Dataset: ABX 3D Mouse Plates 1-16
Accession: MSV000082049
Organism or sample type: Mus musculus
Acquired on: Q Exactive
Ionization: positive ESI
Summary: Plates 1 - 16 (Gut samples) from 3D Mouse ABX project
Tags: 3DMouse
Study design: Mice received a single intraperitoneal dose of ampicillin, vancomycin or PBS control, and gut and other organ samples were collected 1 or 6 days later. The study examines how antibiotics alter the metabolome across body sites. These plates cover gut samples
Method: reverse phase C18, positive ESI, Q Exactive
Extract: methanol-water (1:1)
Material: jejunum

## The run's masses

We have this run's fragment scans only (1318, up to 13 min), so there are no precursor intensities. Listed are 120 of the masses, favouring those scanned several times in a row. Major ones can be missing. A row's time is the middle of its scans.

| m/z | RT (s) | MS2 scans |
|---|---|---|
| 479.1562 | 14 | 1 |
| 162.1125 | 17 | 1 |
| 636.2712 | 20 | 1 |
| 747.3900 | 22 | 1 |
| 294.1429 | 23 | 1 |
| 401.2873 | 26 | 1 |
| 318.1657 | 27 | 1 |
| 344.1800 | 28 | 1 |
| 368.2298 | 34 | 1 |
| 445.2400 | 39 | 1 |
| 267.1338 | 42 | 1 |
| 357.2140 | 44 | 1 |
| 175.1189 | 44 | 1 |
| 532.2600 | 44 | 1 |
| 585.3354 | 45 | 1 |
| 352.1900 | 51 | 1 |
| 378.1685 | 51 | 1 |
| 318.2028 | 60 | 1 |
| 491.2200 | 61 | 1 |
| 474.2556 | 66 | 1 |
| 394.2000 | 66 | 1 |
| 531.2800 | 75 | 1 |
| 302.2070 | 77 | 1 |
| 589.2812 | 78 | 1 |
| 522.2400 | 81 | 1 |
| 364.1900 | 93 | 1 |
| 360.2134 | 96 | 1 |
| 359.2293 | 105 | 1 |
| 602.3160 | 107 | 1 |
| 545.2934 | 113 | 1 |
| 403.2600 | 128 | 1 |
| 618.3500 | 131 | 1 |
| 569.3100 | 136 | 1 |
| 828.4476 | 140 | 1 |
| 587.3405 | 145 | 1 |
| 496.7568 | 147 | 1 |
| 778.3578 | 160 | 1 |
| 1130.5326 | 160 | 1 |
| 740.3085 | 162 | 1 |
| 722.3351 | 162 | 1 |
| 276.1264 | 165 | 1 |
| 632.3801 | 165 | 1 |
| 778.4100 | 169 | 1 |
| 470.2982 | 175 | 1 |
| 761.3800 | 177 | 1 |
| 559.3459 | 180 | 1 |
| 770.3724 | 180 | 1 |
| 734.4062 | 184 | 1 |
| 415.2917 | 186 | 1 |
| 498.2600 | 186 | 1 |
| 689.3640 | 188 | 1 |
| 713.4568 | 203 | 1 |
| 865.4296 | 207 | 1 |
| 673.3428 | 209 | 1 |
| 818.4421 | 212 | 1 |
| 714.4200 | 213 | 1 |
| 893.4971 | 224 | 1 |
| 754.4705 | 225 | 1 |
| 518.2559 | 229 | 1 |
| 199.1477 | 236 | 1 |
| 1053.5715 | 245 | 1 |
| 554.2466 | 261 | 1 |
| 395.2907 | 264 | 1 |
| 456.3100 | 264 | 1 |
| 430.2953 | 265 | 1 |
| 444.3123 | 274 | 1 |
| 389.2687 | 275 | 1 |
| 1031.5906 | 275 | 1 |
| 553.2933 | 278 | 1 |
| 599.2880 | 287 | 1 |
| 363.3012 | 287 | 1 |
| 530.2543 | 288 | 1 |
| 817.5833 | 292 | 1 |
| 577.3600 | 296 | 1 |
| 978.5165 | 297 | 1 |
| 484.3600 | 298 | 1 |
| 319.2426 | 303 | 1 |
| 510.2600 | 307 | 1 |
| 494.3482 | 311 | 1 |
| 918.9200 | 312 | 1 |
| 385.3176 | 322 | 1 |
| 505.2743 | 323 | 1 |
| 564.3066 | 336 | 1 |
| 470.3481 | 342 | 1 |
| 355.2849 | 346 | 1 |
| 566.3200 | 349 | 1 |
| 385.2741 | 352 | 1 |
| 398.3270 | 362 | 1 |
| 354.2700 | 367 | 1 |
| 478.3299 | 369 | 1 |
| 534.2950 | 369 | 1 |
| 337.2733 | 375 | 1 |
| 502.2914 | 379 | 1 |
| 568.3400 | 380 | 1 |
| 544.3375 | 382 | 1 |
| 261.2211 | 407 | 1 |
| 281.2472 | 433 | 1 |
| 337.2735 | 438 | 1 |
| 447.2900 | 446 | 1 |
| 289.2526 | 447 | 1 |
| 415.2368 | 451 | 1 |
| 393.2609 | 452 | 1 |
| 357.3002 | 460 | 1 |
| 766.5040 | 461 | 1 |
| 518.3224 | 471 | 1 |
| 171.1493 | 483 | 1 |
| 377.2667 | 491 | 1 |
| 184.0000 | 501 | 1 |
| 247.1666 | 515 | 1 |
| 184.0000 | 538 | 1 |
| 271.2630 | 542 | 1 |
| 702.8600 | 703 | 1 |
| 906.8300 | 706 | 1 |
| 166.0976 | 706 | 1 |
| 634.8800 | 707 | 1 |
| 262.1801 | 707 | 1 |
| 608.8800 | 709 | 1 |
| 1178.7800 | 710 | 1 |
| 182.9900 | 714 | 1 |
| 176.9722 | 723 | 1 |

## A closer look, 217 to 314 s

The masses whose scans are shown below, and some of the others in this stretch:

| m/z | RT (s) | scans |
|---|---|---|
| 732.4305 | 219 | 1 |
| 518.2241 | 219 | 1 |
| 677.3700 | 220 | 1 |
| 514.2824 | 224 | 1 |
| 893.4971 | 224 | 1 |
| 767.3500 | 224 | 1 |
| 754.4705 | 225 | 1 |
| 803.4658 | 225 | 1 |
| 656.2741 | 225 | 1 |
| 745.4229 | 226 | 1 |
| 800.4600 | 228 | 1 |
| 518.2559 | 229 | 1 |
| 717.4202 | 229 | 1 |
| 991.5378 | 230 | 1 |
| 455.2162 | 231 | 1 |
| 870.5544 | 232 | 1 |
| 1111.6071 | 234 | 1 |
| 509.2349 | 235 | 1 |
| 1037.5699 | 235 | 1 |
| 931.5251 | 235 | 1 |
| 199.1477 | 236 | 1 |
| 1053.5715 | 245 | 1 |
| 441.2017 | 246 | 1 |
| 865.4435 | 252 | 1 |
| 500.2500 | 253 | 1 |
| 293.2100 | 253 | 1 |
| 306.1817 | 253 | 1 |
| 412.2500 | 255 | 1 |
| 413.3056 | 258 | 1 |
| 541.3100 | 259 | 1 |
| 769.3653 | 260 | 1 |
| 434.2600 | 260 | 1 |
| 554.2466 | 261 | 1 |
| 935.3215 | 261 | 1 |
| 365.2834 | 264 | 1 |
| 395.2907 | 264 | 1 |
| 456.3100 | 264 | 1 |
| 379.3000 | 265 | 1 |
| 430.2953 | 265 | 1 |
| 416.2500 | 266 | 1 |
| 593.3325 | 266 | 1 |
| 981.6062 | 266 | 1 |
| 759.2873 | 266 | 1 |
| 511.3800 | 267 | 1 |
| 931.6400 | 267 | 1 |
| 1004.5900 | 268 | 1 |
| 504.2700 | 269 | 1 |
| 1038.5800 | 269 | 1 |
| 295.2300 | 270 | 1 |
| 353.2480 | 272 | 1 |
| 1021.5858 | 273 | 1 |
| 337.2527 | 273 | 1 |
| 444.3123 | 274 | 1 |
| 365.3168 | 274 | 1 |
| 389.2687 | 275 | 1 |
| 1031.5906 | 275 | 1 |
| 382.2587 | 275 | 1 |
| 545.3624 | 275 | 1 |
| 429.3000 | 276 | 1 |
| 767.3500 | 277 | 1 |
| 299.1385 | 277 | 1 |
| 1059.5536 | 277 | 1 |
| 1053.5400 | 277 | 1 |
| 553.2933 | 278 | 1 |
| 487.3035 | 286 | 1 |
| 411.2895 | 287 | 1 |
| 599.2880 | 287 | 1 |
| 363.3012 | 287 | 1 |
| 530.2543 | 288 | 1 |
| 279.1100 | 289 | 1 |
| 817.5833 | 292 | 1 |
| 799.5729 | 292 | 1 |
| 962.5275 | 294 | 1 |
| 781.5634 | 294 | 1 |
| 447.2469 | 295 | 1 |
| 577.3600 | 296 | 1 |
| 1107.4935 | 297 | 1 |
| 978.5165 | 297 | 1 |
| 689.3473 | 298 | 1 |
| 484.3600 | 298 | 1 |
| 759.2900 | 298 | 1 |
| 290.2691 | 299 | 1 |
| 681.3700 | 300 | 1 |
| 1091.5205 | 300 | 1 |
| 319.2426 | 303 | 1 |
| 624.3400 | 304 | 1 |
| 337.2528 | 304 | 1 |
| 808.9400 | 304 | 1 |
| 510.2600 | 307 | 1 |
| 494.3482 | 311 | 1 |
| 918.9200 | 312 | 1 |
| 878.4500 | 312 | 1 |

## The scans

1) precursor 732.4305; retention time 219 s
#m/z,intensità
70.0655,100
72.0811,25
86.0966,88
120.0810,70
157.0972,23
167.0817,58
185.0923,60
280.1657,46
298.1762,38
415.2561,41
Ion C36H58N7O9+, likely [M+H]+ of C36H57N7O9; structure open. (p = 0.95).
Peaks:
- m/z 415.2561 C19H35N4O6+
- m/z 298.1762 C14H24N3O4+
- m/z 280.1657 C14H22N3O3+
- m/z 185.0923 C8H13N2O3+
- m/z 167.0817 C8H11N2O2+
- m/z 157.0972 C7H13N2O2+
- m/z 120.0810 C8H10N+
- m/z 86.0966 C5H12N+
- m/z 72.0811 C4H10N+
- m/z 70.0655 C4H8N+

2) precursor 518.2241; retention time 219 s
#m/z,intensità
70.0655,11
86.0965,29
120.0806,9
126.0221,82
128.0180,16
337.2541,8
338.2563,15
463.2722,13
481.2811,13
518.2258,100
By mass alone: 120.0806 C8H10N+, 86.0965 C5H12N+, 70.0655 C4H8N+. No formula scored well. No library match.

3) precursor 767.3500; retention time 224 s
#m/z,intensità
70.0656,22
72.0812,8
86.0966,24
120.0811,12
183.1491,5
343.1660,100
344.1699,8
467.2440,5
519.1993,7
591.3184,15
Mass differences fit C6H8O6 to 591.3184. By mass alone: 120.0811 C8H10N+, 86.0966 C5H12N+, 72.0812 C4H10N+, 70.0656 C4H8N+. Commonly read as 86.0966 (leucine or isoleucine immonium), 70.0656 (proline immonium), though other structures fit. No formula scored well. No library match.

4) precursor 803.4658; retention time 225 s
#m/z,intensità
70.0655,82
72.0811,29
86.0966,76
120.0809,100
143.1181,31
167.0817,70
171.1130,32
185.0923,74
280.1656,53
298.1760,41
Tentative composition C39H63N8O10+. (p = 0.59).
Peaks:
- m/z 298.1760 C14H24N3O4+
- m/z 280.1656 C14H22N3O3+
- m/z 185.0923 C8H13N2O3+
- m/z 171.1130 C8H15N2O2+
- m/z 167.0817 C8H11N2O2+
- m/z 143.1181 C7H15N2O+
- m/z 120.0809 C8H10N+
- m/z 86.0966 C5H12N+
- m/z 72.0811 C4H10N+
- m/z 70.0655 C4H8N+

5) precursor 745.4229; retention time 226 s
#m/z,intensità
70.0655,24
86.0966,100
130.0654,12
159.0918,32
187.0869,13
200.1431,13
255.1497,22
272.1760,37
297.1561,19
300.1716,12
Tentative composition C36H57N8O9+. (p = 0.53).
Peaks:
- m/z 300.1716 C17H22N3O2+
- m/z 272.1760 C16H22N3O+
- m/z 255.1497 C16H19N2O+
- m/z 200.1431 C14H18N+
- m/z 187.0869 C11H11N2O+
- m/z 159.0918 C10H11N2+
- m/z 130.0654 C9H8N+
- m/z 86.0966 C5H12N+
- m/z 70.0655 C4H8N+

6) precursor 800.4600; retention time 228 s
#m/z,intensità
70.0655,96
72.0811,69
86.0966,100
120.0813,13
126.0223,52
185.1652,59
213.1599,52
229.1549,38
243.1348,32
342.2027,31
By mass alone: 120.0813 C8H10N+, 86.0966 C5H12N+, 72.0811 C4H10N+, 70.0655 C4H8N+. Commonly read as 86.0966 (leucine or isoleucine immonium), 70.0655 (proline immonium), though other structures fit. No formula scored well. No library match.

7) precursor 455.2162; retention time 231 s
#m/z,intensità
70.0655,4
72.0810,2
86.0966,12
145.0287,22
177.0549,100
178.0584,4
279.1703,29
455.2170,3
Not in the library, but it fragments like Diferuloyl putrescine (COc1cc(C=CC(=O)NCCCCNC(=O)C=Cc2ccc(O)c(OC)c2)ccc1O) offset by +14.0157 = +CH2. (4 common, 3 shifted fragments) Likely C25H30N2O6, observed as [M+H]+. Suggests one more CH2 (methylated form or homolog). The formula is firmer than the structure.
Peaks:
- m/z 455.2170 C25H31N2O6+ precursor
- m/z 279.1703 C15H23N2O3+
- m/z 177.0549 C10H9O3+
- m/z 145.0287 C9H5O2+

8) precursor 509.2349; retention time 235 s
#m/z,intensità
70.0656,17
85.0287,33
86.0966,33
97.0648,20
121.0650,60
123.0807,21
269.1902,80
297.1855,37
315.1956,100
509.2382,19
Formula candidates: C21H37N2O12+ 0.60. Under C21H37N2O12+: fragments: 315.1956 C20H27O3+, 297.1855 C20H25O2+, 269.1902 C19H25O+, 123.0807 C8H11O+, 121.0650 C8H9O+, 97.0648 C6H9O+, 86.0966 C5H12N+, 85.0287 C4H5O2+, 70.0656 C4H8N+. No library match.

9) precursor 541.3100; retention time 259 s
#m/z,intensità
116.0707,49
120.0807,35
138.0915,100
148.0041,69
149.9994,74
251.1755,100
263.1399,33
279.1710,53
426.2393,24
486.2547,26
By mass alone: 138.0915 C8H12NO+, 120.0807 C8H10N+, 116.0707 C5H10NO2+. Commonly read as 120.0807 (phenylalanine immonium), though other structures fit. No formula scored well. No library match.

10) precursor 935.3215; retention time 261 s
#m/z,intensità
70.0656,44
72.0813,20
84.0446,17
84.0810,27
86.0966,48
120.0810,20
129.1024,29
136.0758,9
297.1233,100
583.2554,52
By mass alone: 136.0758 C8H10NO+, 120.0810 C8H10N+, 86.0966 C5H12N+, 84.0810 C5H10N+, 84.0446 C4H6NO+, 72.0813 C4H10N+, 70.0656 C4H8N+. Commonly read as 120.0810 (phenylalanine immonium), 86.0966 (leucine or isoleucine immonium), 84.0810 (lysine or pipecolate immonium), though other structures fit. No formula scored well. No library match.

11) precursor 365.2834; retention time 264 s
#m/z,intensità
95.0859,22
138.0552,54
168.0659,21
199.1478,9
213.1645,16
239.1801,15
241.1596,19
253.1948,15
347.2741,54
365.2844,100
Tentative composition C26H37O+. (p = 0.66).
Peaks:
- m/z 365.2844 C26H37O+ precursor
- m/z 347.2741 C26H35+
- m/z 253.1948 C19H25+
- m/z 241.1596 C17H21O+
- m/z 239.1801 C18H23+
- m/z 213.1645 C16H21+
- m/z 199.1478 C15H19+
- m/z 95.0859 C7H11+
Structure candidates, most likely first:
- C=C(C)C1CCC23CC=CC4C(C5(O)CCCC5)CCC42C=CC(C)=C3C1 as [M+H]+ (0.06)
- CC(=O)CCCC(C)C1CCC2C3=CC=C4CC(O)CC(O)C4(C)C3CCC21C as [M+H-2H2O]+ (0.04)
- something else (0.90)

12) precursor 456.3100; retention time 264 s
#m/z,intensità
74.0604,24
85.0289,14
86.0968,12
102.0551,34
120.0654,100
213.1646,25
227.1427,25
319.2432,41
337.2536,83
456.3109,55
Ion C28H42NO4+, likely [M+H-2H2O]+ of C28H45NO6; structure open. (p = 0.88). Class: Steroids and steroid derivatives.
Peaks:
- m/z 456.3109 C28H42NO4+ precursor
- m/z 337.2536 C24H33O+
- m/z 319.2432 C24H31+
- m/z 227.1427 C16H19O+
- m/z 213.1646 C16H21+
- m/z 120.0654 C4H10NO3+
- m/z 102.0551 C4H8NO2+
- m/z 86.0968 C5H12N+
- m/z 85.0289 C4H5O2+
- m/z 74.0604 C3H8NO+

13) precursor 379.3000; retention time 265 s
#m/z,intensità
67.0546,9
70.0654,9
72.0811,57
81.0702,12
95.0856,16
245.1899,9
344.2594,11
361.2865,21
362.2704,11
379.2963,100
By mass alone: 95.0856 C7H11+, 81.0702 C6H9+, 72.0811 C4H10N+, 70.0654 C4H8N+, 67.0546 C5H7+. Commonly read as 70.0654 (proline immonium), though other structures fit. No formula scored well. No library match.

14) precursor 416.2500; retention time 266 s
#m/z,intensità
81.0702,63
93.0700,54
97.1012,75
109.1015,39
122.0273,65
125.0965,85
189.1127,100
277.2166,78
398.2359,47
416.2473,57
By mass alone: 125.0965 C8H13O+, 109.1015 C8H13+, 97.1012 C7H13+, 93.0700 C7H9+, 81.0702 C6H9+. No formula scored well. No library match.

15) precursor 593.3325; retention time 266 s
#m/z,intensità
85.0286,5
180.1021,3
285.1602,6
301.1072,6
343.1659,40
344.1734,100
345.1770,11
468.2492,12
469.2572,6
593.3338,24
Ion C33H45N4O6+, likely [M+H]+ of C33H44N4O6; structure open. (p = 0.74). Class: Tetrapyrroles and derivatives.
Peaks:
- m/z 593.3338 C33H45N4O6+ precursor
- m/z 468.2492 C26H34N3O5+
- m/z 344.1734 C19H24N2O4+•
- m/z 343.1659 C19H23N2O4+
- m/z 301.1072 C17H17O5+
- m/z 285.1602 C17H21N2O2+
- m/z 85.0286 C4H5O2+
Structure candidates for C33H44N4O6 [M+H]+, most likely first:
- CCC1=C(C)C(Cc2[nH]c(C=C3N=C(CC4NC(=O)C(C)C4CC)C(C)=C3CCC(=O)O)c(CCC(=O)O)c2C)NC1=O (in silico) (0.16)
- something else (0.84)

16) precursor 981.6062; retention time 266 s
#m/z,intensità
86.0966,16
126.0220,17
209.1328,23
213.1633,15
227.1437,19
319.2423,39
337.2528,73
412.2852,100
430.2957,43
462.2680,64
By mass alone: 86.0966 C5H12N+. Commonly read as 86.0966 (leucine or isoleucine immonium), though other structures fit. No formula scored well. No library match.

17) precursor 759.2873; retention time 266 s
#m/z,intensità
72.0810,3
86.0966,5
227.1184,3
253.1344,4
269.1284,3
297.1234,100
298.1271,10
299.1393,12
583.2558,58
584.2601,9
Ion C39H43N4O12+, likely [M+H]+ of C39H42N4O12; structure open. (p = 0.86).
Peaks:
- m/z 583.2558 C33H35N4O6+
- m/z 299.1393 C17H19N2O3+
- m/z 297.1234 C17H17N2O3+
- m/z 86.0966 C5H12N+

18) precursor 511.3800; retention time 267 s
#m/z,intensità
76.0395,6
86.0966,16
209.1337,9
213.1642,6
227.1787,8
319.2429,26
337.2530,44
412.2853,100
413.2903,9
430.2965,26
By mass alone: 86.0966 C5H12N+, 76.0395 C2H6NO2+. Commonly read as 86.0966 (leucine or isoleucine immonium), though other structures fit. No formula scored well. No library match.

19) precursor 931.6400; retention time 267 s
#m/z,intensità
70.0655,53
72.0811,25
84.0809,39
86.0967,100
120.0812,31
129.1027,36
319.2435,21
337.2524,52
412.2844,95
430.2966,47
By mass alone: 120.0812 C8H10N+, 86.0967 C5H12N+, 84.0809 C5H10N+, 72.0811 C4H10N+, 70.0655 C4H8N+. Commonly read as 120.0812 (phenylalanine immonium), 86.0967 (leucine or isoleucine immonium), 84.0809 (lysine or pipecolate immonium), though other structures fit. No formula scored well. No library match.

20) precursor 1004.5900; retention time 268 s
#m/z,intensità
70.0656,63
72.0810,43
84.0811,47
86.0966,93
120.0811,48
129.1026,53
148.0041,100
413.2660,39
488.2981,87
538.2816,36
By mass alone: 120.0811 C8H10N+, 86.0966 C5H12N+, 84.0811 C5H10N+, 72.0810 C4H10N+, 70.0656 C4H8N+. Commonly read as 120.0811 (phenylalanine immonium), 86.0966 (leucine or isoleucine immonium), 84.0811 (lysine or pipecolate immonium), though other structures fit. No formula scored well. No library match.

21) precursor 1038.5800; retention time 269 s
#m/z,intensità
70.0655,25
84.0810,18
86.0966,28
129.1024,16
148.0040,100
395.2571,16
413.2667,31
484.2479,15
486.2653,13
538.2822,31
By mass alone: 86.0966 C5H12N+, 84.0810 C5H10N+, 70.0655 C4H8N+. Commonly read as 86.0966 (leucine or isoleucine immonium), 84.0810 (lysine or pipecolate immonium), 70.0655 (proline immonium), though other structures fit. No formula scored well. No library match.

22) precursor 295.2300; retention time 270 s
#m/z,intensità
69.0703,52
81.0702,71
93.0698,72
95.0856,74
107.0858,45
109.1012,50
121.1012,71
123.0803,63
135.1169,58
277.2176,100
By mass alone: 95.0856 C7H11+, 93.0698 C7H9+, 81.0702 C6H9+, 69.0703 C5H9+. No formula scored well. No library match.

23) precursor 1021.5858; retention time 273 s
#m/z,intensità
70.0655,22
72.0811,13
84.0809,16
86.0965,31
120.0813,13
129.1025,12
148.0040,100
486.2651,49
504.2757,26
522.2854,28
Tentative composition C52H90N2NaO12S2+. This scan alone may not settle the call. (p = 0.88).
Peaks:
- m/z 120.0813 C8H10N+
- m/z 86.0965 C5H12N+
- m/z 84.0809 C5H10N+
- m/z 72.0811 C4H10N+
- m/z 70.0655 C4H8N+

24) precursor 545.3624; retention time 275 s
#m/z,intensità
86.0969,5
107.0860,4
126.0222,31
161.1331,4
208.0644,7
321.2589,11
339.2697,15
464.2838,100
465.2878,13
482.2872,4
Ion C28H53N2O6S+, likely [M+NH4]+ of C28H49NO6S; structure open. (p = 0.89). Class: Steroids and steroid derivatives.
Peaks:
- m/z 464.2838 C26H42NO4S+
- m/z 208.0644 C7H14NO4S+
- m/z 161.1331 C12H17+
- m/z 126.0222 C2H8NO3S+
- m/z 107.0860 C8H11+
- m/z 86.0969 C5H12N+
Structure candidates for C28H49NO6S [M+NH4]+, most likely first:
- CCOC1CCC2(C)C(C1)CC(O)C1C2CCC2(C)C(C(C)CCC(=O)NCCS(=O)(=O)O)CCC12 (0.07)
- CCOC1CC2CC(O)CCC2(C)C2CCC3(C)C(C(C)CCC(=O)NCCS(=O)(=O)O)CCC3C12 (0.06)
- CCOS(=O)(=O)CCNC(=O)CCC(C)C1CCC2C3C(O)CC4CC(O)CCC4(C)C3CCC12C (0.05)
- COC1CCC2(C)C(C1)CC(OC)C1C2CCC2(C)C(C(C)CCC(=O)NCCS(=O)(=O)O)CCC12 (0.03)
- something else (0.79)

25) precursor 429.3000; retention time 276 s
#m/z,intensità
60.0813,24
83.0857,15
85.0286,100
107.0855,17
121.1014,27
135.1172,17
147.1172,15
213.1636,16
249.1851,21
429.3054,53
By mass alone: 147.1172 C11H15+, 135.1172 C10H15+, 121.1014 C9H13+, 107.0855 C8H11+, 85.0286 C4H5O2+, 83.0857 C6H11+, 60.0813 C3H10N+. Commonly read as 85.0286 (the acylcarnitine marker), though other structures fit. No formula scored well. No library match.

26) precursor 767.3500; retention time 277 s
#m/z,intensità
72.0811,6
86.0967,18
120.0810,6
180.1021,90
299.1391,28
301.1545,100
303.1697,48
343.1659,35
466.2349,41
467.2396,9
By mass alone: 120.0810 C8H10N+, 86.0967 C5H12N+, 72.0811 C4H10N+. Commonly read as 86.0967 (leucine or isoleucine immonium), though other structures fit. No formula scored well. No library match.

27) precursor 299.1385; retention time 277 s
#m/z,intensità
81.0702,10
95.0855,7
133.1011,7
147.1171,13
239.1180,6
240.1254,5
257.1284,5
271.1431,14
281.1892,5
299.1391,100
Likely calcium adduct ion: CaC10H28N2O3Cl+. (p = 0.55)

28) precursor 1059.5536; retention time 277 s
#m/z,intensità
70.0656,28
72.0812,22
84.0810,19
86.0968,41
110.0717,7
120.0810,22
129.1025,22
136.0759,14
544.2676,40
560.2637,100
By mass alone: 136.0759 C8H10NO+, 120.0810 C8H10N+, 86.0968 C5H12N+, 84.0810 C5H10N+, 72.0812 C4H10N+, 70.0656 C4H8N+. Commonly read as 120.0810 (phenylalanine immonium), 86.0968 (leucine or isoleucine immonium), 84.0810 (lysine or pipecolate immonium), though other structures fit. No formula scored well. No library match.

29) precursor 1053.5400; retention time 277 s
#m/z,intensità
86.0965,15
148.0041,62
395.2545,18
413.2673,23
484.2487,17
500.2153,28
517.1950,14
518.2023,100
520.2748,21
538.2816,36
By mass alone: 86.0965 C5H12N+. No formula scored well. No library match.

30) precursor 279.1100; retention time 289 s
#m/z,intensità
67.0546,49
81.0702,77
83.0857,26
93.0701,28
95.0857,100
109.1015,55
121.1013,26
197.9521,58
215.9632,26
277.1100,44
By mass alone: 121.1013 C9H13+, 109.1015 C8H13+, 95.0857 C7H11+, 93.0701 C7H9+, 83.0857 C6H11+, 81.0702 C6H9+, 67.0546 C5H7+. No formula scored well. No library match.

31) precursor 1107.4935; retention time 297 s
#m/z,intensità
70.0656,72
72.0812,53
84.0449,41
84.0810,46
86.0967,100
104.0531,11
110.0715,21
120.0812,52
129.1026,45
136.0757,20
By mass alone: 136.0757 C8H10NO+, 120.0812 C8H10N+, 110.0715 C5H8N3+, 86.0967 C5H12N+, 84.0810 C5H10N+, 84.0449 C4H6NO+, 72.0812 C4H10N+, 70.0656 C4H8N+. Commonly read as 136.0757 (tyrosine immonium), 120.0812 (phenylalanine immonium), 110.0715 (histidine immonium), though other structures fit. No formula scored well. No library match.

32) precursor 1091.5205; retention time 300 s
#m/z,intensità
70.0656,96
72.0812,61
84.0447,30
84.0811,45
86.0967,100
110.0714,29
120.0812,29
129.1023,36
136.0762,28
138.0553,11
By mass alone: 138.0553 C7H8NO2+, 136.0762 C8H10NO+, 120.0812 C8H10N+, 110.0714 C5H8N3+, 86.0967 C5H12N+, 84.0811 C5H10N+, 84.0447 C4H6NO+, 72.0812 C4H10N+, 70.0656 C4H8N+. Commonly read as 136.0762 (tyrosine immonium), 120.0812 (phenylalanine immonium), 110.0714 (histidine immonium), though other structures fit. No formula scored well. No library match.

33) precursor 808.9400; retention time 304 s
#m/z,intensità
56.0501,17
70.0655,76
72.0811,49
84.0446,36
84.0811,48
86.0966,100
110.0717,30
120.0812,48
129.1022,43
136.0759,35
By mass alone: 136.0759 C8H10NO+, 120.0812 C8H10N+, 86.0966 C5H12N+, 84.0811 C5H10N+, 84.0446 C4H6NO+, 72.0811 C4H10N+, 70.0655 C4H8N+, 56.0501 C3H6N+. Commonly read as 136.0759 (tyrosine immonium), 120.0812 (phenylalanine immonium), 86.0966 (leucine or isoleucine immonium), though other structures fit. No formula scored well. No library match.

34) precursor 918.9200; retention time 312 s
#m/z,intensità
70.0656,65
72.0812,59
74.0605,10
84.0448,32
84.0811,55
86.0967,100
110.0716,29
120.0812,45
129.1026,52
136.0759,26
By mass alone: 136.0759 C8H10NO+, 120.0812 C8H10N+, 110.0716 C5H8N3+, 86.0967 C5H12N+, 84.0811 C5H10N+, 84.0448 C4H6NO+, 74.0605 C3H8NO+, 72.0812 C4H10N+, 70.0656 C4H8N+. Commonly read as 136.0759 (tyrosine immonium), 120.0812 (phenylalanine immonium), 110.0716 (histidine immonium), though other structures fit. No formula scored well. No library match.

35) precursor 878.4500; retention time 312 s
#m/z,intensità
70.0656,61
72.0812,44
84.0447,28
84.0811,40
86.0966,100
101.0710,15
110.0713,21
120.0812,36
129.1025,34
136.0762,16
By mass alone: 136.0762 C8H10NO+, 120.0812 C8H10N+, 110.0713 C5H8N3+, 101.0710 C4H9N2O+, 86.0966 C5H12N+, 84.0811 C5H10N+, 84.0447 C4H6NO+, 72.0812 C4H10N+, 70.0656 C4H8N+. Commonly read as 136.0762 (tyrosine immonium), 120.0812 (phenylalanine immonium), 110.0713 (histidine immonium), though other structures fit. No formula scored well. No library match.

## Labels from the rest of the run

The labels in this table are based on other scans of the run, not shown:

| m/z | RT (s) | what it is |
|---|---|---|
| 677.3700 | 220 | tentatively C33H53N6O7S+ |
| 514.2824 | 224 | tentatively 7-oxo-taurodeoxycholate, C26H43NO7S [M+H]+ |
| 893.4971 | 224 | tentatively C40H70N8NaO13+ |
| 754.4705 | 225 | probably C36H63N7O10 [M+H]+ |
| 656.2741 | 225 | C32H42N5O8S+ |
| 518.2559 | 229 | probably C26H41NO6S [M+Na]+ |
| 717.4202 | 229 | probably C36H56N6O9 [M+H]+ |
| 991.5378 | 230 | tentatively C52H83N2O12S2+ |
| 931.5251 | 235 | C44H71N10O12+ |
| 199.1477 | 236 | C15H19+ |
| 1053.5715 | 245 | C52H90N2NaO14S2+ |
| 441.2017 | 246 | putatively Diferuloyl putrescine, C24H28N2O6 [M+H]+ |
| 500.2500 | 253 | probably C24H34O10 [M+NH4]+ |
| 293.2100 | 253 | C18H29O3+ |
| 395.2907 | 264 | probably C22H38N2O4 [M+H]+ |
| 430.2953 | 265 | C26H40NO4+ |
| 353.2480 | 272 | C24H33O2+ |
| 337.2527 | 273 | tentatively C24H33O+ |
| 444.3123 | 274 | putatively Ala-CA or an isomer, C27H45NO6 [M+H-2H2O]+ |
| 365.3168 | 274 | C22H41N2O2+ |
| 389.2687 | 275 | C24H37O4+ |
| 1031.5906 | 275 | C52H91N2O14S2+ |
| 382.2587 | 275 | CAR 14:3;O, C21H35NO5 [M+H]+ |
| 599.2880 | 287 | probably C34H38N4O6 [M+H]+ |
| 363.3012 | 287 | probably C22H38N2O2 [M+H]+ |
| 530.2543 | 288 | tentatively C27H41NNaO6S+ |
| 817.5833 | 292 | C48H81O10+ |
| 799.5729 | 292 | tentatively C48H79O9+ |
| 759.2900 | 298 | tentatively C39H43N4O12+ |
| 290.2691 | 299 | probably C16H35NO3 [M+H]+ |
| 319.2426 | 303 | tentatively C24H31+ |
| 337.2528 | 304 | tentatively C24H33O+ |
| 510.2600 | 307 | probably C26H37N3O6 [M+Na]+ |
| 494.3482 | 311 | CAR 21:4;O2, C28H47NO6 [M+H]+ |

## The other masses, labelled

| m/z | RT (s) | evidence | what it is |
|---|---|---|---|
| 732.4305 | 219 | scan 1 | probably C36H57N7O9 [M+H]+ |
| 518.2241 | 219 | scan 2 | not assigned |
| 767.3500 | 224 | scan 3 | not assigned |
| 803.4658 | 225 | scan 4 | tentatively C39H63N8O10+ |
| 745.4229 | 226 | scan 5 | tentatively C36H57N8O9+ |
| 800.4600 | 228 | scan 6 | not assigned |
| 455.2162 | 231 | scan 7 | probably C25H30N2O6 [M+H]+ |
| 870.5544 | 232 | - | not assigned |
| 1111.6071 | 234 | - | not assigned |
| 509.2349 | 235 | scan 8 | not assigned |
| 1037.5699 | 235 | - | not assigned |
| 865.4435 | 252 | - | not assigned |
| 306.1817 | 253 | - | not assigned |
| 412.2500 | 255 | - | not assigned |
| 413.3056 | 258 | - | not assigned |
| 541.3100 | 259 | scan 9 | not assigned |
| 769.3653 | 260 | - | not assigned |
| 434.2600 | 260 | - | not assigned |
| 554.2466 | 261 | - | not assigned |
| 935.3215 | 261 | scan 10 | not assigned |
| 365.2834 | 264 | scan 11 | tentatively C26H37O+ |
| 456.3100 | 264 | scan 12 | probably C28H45NO6 [M+H-2H2O]+ |
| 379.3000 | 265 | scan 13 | not assigned |
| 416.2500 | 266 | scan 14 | not assigned |
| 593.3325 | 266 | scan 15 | probably C33H44N4O6 [M+H]+ |
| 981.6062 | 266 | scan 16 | not assigned |
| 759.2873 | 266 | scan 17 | probably C39H42N4O12 [M+H]+ |
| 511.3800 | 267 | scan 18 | not assigned |
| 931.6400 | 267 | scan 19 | not assigned |
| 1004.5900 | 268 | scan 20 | not assigned |
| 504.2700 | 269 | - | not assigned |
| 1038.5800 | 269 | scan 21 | not assigned |
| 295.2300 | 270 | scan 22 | not assigned |
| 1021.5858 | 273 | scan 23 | tentatively C52H90N2NaO12S2+ |
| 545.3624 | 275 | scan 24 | probably C28H49NO6S [M+NH4]+ |
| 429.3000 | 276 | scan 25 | not assigned |
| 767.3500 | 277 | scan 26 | not assigned |
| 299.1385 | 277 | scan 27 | probably a calcium adduct ion |
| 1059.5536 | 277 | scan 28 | not assigned |
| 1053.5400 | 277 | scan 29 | not assigned |
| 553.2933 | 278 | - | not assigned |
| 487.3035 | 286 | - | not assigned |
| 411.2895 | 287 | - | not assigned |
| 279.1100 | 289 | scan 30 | not assigned |
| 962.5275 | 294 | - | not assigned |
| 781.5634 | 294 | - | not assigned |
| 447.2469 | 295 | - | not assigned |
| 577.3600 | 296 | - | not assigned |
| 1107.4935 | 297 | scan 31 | not assigned |
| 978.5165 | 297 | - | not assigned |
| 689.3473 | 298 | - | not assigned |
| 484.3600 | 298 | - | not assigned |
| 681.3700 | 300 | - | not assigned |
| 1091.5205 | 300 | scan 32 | not assigned |
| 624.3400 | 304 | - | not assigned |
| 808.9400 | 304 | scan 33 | not assigned |
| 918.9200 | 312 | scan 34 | not assigned |
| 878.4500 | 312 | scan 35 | not assigned |